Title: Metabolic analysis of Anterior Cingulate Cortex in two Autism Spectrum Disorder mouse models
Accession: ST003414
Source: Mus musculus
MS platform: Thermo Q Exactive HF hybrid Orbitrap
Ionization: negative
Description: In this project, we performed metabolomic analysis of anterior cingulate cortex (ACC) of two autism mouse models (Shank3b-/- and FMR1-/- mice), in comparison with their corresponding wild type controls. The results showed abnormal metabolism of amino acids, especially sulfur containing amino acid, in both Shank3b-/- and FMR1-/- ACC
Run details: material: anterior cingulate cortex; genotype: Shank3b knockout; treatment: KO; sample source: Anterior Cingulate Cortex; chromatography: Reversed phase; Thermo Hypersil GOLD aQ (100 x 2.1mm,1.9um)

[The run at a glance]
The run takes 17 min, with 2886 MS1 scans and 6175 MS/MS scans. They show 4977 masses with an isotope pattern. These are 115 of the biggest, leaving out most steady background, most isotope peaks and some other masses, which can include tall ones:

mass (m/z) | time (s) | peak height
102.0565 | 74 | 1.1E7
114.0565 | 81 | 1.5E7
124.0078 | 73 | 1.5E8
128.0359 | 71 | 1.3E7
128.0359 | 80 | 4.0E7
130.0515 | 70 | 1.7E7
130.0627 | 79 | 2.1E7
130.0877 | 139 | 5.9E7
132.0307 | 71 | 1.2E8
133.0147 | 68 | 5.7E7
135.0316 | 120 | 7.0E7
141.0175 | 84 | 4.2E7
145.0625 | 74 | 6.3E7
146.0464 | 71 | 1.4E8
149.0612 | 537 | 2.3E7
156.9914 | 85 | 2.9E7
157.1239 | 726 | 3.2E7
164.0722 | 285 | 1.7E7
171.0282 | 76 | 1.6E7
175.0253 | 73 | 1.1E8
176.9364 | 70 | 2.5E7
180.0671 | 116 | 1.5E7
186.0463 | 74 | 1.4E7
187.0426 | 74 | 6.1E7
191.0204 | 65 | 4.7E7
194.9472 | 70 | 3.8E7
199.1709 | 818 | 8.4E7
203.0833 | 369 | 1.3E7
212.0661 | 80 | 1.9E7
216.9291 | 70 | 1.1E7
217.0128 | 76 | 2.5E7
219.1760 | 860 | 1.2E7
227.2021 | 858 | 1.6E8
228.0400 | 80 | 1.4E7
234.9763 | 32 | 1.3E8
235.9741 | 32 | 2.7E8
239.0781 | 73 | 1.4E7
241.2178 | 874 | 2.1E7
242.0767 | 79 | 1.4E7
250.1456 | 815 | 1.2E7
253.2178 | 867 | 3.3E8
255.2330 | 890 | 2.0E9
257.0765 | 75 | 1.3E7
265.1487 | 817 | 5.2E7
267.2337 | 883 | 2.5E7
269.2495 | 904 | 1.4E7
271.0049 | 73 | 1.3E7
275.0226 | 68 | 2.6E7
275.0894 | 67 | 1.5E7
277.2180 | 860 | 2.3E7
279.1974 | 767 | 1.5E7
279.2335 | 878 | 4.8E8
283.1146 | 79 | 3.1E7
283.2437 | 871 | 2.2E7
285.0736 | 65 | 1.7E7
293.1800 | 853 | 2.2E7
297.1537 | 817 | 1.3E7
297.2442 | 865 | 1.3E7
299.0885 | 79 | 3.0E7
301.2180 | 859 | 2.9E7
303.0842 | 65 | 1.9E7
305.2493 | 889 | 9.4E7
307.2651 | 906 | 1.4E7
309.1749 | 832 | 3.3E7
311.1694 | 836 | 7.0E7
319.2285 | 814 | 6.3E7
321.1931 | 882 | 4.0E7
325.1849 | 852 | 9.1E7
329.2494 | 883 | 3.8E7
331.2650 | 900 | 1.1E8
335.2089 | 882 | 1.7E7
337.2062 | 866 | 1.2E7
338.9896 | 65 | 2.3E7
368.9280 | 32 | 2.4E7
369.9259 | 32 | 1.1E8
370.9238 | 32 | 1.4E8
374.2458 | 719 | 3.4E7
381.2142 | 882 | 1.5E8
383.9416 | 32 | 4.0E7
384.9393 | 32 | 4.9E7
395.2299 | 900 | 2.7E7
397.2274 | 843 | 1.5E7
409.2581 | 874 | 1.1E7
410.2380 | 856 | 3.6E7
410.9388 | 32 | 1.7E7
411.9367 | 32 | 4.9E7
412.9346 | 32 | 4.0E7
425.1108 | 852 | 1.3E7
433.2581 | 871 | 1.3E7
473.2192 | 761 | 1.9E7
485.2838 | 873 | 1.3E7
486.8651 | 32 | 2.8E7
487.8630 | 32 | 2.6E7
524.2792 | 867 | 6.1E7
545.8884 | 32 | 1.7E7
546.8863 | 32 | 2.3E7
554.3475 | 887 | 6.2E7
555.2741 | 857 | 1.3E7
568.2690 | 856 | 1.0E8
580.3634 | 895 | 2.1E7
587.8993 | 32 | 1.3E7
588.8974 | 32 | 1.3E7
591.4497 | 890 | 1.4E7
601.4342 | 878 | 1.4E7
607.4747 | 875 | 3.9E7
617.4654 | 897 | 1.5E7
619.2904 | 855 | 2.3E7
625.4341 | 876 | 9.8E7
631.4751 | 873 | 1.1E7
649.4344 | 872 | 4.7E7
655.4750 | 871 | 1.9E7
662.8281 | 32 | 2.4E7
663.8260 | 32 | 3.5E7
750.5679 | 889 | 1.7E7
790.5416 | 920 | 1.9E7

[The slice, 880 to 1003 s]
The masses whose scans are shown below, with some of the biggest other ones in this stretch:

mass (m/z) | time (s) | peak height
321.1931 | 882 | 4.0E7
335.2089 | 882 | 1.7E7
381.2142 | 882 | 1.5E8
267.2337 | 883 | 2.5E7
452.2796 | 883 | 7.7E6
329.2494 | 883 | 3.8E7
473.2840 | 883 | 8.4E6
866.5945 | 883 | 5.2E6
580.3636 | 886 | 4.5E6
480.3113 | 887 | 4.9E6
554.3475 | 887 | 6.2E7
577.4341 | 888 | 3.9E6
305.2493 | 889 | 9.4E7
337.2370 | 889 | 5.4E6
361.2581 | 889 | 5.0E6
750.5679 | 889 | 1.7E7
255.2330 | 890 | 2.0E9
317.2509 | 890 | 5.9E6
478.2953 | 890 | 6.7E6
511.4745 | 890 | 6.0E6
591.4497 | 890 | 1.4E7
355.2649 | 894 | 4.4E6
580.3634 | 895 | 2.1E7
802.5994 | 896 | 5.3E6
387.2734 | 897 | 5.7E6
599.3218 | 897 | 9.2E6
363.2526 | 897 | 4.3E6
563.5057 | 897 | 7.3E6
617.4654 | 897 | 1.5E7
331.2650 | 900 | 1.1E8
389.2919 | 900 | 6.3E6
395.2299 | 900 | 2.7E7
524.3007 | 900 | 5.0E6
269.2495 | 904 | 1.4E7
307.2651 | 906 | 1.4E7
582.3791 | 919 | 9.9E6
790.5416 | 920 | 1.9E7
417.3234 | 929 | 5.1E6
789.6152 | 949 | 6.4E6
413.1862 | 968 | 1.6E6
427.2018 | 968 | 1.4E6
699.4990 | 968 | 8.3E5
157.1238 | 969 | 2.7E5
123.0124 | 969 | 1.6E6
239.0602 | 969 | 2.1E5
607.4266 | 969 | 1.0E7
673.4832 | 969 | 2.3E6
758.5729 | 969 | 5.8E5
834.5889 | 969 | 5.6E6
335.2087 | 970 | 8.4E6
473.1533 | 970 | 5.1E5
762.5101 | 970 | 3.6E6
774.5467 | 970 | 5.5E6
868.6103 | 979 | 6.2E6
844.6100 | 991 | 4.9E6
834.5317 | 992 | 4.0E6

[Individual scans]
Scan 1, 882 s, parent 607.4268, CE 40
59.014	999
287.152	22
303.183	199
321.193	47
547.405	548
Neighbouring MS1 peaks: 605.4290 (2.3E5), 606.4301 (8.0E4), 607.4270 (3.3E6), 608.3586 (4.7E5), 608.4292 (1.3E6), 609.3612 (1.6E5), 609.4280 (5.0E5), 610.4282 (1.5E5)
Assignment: Mass differences fit C2H4O2 to 547.405.

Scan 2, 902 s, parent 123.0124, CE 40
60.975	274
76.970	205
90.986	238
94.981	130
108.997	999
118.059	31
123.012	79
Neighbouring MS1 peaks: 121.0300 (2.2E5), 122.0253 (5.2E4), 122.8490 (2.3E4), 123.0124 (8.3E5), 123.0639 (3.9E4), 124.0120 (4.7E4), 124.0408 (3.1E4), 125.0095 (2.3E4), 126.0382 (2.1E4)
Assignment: Ion formula probably C3H7O3S-.

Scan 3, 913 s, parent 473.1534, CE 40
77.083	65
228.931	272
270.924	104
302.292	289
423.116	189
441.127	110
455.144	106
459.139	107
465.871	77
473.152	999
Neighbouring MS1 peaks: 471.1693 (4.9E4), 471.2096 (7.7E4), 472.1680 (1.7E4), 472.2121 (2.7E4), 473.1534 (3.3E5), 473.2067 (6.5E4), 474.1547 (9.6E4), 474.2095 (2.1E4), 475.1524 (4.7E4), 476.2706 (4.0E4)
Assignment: Mass differences fit H2O to 455.144, CH4O to 441.127.

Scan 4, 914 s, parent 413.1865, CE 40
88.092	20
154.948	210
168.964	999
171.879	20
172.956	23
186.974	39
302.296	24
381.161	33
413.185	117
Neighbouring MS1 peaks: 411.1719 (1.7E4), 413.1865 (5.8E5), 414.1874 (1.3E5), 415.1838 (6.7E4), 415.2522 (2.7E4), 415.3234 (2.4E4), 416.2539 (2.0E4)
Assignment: Formula candidates: C17H33O9S-, score 0.11.

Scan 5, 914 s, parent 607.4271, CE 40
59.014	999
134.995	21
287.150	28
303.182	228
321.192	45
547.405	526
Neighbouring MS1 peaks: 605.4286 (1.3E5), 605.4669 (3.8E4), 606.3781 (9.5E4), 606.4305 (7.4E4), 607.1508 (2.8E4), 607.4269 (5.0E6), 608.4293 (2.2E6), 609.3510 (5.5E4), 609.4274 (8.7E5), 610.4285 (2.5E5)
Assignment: Formula candidates: C32H63O8S-, score 0.14. Mass differences fit C2H4O2 to 547.405.

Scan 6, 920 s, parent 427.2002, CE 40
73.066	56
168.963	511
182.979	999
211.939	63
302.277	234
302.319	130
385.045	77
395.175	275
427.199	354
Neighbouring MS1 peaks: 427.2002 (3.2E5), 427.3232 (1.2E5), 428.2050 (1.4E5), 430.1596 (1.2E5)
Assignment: Mass differences fit CH4O to 395.175.

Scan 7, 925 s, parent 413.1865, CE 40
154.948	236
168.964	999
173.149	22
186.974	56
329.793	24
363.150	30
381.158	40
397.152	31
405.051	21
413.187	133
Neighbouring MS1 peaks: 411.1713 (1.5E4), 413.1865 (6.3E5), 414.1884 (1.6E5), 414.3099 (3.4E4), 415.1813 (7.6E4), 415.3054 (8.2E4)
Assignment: Formula candidates: C17H33O9S-, score 0.11.

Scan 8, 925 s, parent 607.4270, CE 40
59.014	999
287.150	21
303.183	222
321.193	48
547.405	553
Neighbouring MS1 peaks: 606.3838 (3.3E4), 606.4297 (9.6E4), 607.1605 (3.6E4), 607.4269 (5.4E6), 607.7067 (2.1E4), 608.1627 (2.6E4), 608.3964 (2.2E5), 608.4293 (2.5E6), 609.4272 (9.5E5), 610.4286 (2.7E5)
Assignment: Formula candidates: C32H63O8S-, score 0.20. Mass differences fit C2H4O2 to 547.405.

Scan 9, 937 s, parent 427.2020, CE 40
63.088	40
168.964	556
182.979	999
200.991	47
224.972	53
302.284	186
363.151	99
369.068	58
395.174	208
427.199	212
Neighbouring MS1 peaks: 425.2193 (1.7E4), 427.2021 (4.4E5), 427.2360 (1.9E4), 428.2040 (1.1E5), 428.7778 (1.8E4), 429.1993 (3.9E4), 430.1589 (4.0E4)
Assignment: Formula candidates: C18H35O9S-, score 0.17.

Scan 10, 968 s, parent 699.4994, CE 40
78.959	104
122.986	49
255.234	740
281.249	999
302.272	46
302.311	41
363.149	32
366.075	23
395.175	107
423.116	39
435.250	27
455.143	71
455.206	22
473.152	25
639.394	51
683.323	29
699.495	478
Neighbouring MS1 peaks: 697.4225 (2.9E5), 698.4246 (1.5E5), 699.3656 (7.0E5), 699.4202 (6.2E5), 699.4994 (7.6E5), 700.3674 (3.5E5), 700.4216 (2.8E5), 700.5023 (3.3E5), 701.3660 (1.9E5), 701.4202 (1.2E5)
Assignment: Peaks explained: 281.249 C18H33O2-, 255.234 C16H31O2-, 122.986 C2H4O4P-, 78.959 O3P-. C39H72O8P-; most likely C39H73O8P as [M-H]-. No structure assigned. Likely class: Glycerophospholipids.

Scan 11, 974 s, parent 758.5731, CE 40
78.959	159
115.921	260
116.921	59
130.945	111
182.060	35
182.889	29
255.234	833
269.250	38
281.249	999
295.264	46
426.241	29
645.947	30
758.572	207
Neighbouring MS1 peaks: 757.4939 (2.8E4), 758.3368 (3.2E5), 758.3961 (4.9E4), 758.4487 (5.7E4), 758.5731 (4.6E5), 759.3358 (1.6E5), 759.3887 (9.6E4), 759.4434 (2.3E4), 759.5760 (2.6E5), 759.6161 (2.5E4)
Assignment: Assigned product ions: 295.264 C19H35O2-, 281.249 C18H33O2-, 255.234 C16H31O2-, 78.959 O3P-. C42H81NO8P-; most likely C42H82NO8P as [M-H]-. No structure assigned. Likely class: Glycerophospholipids.

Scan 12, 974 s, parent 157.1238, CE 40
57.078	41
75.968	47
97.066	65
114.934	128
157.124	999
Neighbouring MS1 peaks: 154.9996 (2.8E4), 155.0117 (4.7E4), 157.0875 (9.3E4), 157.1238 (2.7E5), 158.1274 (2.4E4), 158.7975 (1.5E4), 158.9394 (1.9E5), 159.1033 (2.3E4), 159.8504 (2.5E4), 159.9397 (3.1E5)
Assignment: C9H17O2-; most likely C9H18O2 as [M-H]-. No structure assigned.

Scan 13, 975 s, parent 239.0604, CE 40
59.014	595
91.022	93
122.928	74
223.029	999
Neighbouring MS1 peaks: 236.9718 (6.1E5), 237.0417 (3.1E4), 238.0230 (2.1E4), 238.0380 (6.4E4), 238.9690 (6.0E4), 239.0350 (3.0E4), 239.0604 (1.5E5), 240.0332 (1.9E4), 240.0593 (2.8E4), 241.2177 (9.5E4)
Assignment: Ion formula probably C8H15O6S-.

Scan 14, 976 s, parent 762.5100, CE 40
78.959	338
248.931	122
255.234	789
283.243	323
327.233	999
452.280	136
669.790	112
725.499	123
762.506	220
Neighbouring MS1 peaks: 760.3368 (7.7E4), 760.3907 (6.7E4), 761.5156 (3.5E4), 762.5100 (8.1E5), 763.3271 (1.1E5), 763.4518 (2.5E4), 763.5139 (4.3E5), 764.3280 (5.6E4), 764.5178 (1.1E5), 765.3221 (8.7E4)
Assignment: Assigned ions: 327.233 C22H31O2-, 283.243 C21H31-, 255.234 C16H31O2-, 78.959 O3P-. Lipid PE 38:6 (C43H74NO8P, [M-H]-); chains and positions are not fixed.

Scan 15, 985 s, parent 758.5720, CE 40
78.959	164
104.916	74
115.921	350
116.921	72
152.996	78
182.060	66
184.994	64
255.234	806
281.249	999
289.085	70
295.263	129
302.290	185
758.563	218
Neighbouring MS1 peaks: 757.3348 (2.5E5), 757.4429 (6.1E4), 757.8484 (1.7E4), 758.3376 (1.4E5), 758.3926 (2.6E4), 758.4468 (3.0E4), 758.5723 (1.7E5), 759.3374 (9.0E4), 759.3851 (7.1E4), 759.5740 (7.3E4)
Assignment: C42H81NO8P-; most likely C42H82NO8P as [M-H]-. No structure assigned. Likely class: Glycerophospholipids.

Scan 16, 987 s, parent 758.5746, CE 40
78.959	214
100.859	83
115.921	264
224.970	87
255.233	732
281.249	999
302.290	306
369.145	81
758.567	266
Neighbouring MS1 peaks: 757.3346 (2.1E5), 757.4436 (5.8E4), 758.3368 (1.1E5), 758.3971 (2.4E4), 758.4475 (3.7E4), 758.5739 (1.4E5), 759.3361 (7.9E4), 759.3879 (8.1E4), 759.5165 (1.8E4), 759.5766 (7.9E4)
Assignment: C42H81NO8P-; most likely C42H82NO8P as [M-H]-. No structure assigned. Likely class: Glycerophospholipids.

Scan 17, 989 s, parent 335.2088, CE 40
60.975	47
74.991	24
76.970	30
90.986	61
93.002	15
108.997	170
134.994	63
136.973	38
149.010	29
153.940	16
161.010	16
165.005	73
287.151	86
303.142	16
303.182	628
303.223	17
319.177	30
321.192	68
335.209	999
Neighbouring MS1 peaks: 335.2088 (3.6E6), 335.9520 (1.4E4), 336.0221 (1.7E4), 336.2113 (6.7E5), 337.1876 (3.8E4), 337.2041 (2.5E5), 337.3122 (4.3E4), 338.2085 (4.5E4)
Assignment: Formula candidates: C16H31O7-, score 0.89. The first would be C16H32O7 as [M-H]-. Mass differences fit CH4O to 303.182.

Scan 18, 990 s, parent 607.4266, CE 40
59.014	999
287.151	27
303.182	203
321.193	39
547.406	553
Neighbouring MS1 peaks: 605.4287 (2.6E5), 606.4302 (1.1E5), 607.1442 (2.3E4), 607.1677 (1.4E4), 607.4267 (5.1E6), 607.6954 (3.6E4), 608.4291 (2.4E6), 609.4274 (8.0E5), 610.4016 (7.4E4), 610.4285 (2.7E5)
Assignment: Formula candidates: C32H63O8S-, score 0.44. Mass differences fit C2H4O2 to 547.406.

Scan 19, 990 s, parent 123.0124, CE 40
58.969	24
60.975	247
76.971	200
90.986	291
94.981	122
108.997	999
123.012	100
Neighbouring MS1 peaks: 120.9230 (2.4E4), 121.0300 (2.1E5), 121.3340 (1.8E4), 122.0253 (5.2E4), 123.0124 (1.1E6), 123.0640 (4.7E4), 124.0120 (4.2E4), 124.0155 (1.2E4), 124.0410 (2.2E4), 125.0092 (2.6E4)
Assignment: Fragment formulas: 108.997 C2H5O3S-, 90.986 C2H3O2S-, 60.975 CHOS-. Ion formula probably C3H7O3S-.

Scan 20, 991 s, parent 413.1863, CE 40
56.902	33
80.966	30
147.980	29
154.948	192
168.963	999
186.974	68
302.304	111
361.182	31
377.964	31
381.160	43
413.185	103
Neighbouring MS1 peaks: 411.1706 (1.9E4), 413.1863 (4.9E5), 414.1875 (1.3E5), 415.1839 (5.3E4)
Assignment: Formula candidates: C17H33O9S-, score 0.15.

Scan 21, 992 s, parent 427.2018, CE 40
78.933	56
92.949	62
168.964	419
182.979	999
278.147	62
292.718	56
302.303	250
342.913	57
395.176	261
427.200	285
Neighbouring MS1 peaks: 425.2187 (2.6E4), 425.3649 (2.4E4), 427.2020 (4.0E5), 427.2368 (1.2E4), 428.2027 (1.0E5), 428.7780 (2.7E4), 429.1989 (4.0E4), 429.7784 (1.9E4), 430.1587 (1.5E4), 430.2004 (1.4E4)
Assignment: Formula candidates: C18H35O9S-, score 0.15. Mass differences fit CH4O to 395.176.

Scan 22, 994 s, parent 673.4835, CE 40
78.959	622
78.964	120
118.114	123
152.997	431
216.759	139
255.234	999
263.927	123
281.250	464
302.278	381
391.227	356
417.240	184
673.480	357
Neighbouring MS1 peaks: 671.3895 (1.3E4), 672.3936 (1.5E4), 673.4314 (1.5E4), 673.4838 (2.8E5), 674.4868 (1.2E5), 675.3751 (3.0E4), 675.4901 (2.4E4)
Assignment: Peaks explained: 255.234 C16H31O2-, 78.959 O3P-. Level 3: PA 16:0_18:1 | C37H71O8P | [M-H]-. Double-bond positions are not determined.

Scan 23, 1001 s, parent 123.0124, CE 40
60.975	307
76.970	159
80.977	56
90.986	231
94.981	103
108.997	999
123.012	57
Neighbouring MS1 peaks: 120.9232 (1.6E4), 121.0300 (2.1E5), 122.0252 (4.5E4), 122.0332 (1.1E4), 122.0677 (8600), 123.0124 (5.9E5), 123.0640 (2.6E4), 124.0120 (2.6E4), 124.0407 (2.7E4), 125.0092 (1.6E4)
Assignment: Ion formula probably C3H7O3S-.

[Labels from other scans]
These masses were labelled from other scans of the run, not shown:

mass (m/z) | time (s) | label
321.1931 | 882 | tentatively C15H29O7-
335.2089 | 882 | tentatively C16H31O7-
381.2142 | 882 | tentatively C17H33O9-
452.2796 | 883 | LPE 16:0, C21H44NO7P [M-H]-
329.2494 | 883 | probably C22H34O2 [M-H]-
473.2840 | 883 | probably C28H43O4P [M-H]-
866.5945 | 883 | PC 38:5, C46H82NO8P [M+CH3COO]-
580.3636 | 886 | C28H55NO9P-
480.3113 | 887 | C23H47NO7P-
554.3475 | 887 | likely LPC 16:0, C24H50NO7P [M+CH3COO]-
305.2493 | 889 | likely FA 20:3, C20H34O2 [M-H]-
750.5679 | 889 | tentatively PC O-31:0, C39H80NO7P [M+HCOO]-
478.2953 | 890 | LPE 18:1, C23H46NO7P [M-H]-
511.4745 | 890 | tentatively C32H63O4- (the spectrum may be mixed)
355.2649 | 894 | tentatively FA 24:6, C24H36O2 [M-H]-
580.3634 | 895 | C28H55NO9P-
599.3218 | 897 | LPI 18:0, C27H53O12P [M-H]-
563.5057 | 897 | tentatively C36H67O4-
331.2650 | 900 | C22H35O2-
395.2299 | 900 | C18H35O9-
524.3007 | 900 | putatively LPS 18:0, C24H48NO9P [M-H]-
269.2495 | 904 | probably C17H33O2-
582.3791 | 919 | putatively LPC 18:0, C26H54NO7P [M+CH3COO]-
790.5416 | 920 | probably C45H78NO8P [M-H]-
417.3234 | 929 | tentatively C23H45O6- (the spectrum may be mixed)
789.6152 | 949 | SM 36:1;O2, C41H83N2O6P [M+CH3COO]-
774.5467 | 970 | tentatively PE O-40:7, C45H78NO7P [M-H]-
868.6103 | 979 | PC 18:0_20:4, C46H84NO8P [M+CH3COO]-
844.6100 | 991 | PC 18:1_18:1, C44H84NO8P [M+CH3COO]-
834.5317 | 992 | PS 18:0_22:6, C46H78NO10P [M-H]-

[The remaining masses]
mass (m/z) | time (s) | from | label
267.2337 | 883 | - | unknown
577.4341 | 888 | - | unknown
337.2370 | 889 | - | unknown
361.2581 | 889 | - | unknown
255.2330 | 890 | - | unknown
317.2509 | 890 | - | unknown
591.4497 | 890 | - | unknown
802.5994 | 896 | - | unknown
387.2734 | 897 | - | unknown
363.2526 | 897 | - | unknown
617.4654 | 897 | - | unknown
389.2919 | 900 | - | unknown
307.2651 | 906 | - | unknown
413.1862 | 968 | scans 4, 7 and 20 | unknown
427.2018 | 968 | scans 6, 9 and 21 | unknown
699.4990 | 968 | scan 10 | probably C39H73O8P [M-H]-
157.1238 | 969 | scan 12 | probably C9H18O2 [M-H]-
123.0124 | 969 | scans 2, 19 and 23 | tentatively C3H7O3S-
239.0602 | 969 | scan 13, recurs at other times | tentatively C8H15O6S- (perhaps background, or a peak's tail)
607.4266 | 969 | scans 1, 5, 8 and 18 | unknown
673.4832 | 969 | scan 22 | PA 16:0_18:1, C37H71O8P [M-H]-
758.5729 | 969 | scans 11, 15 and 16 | probably C42H82NO8P [M-H]-
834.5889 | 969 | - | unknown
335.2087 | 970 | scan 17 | unknown
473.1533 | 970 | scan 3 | unknown
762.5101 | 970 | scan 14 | PE 38:6, C43H74NO8P [M-H]-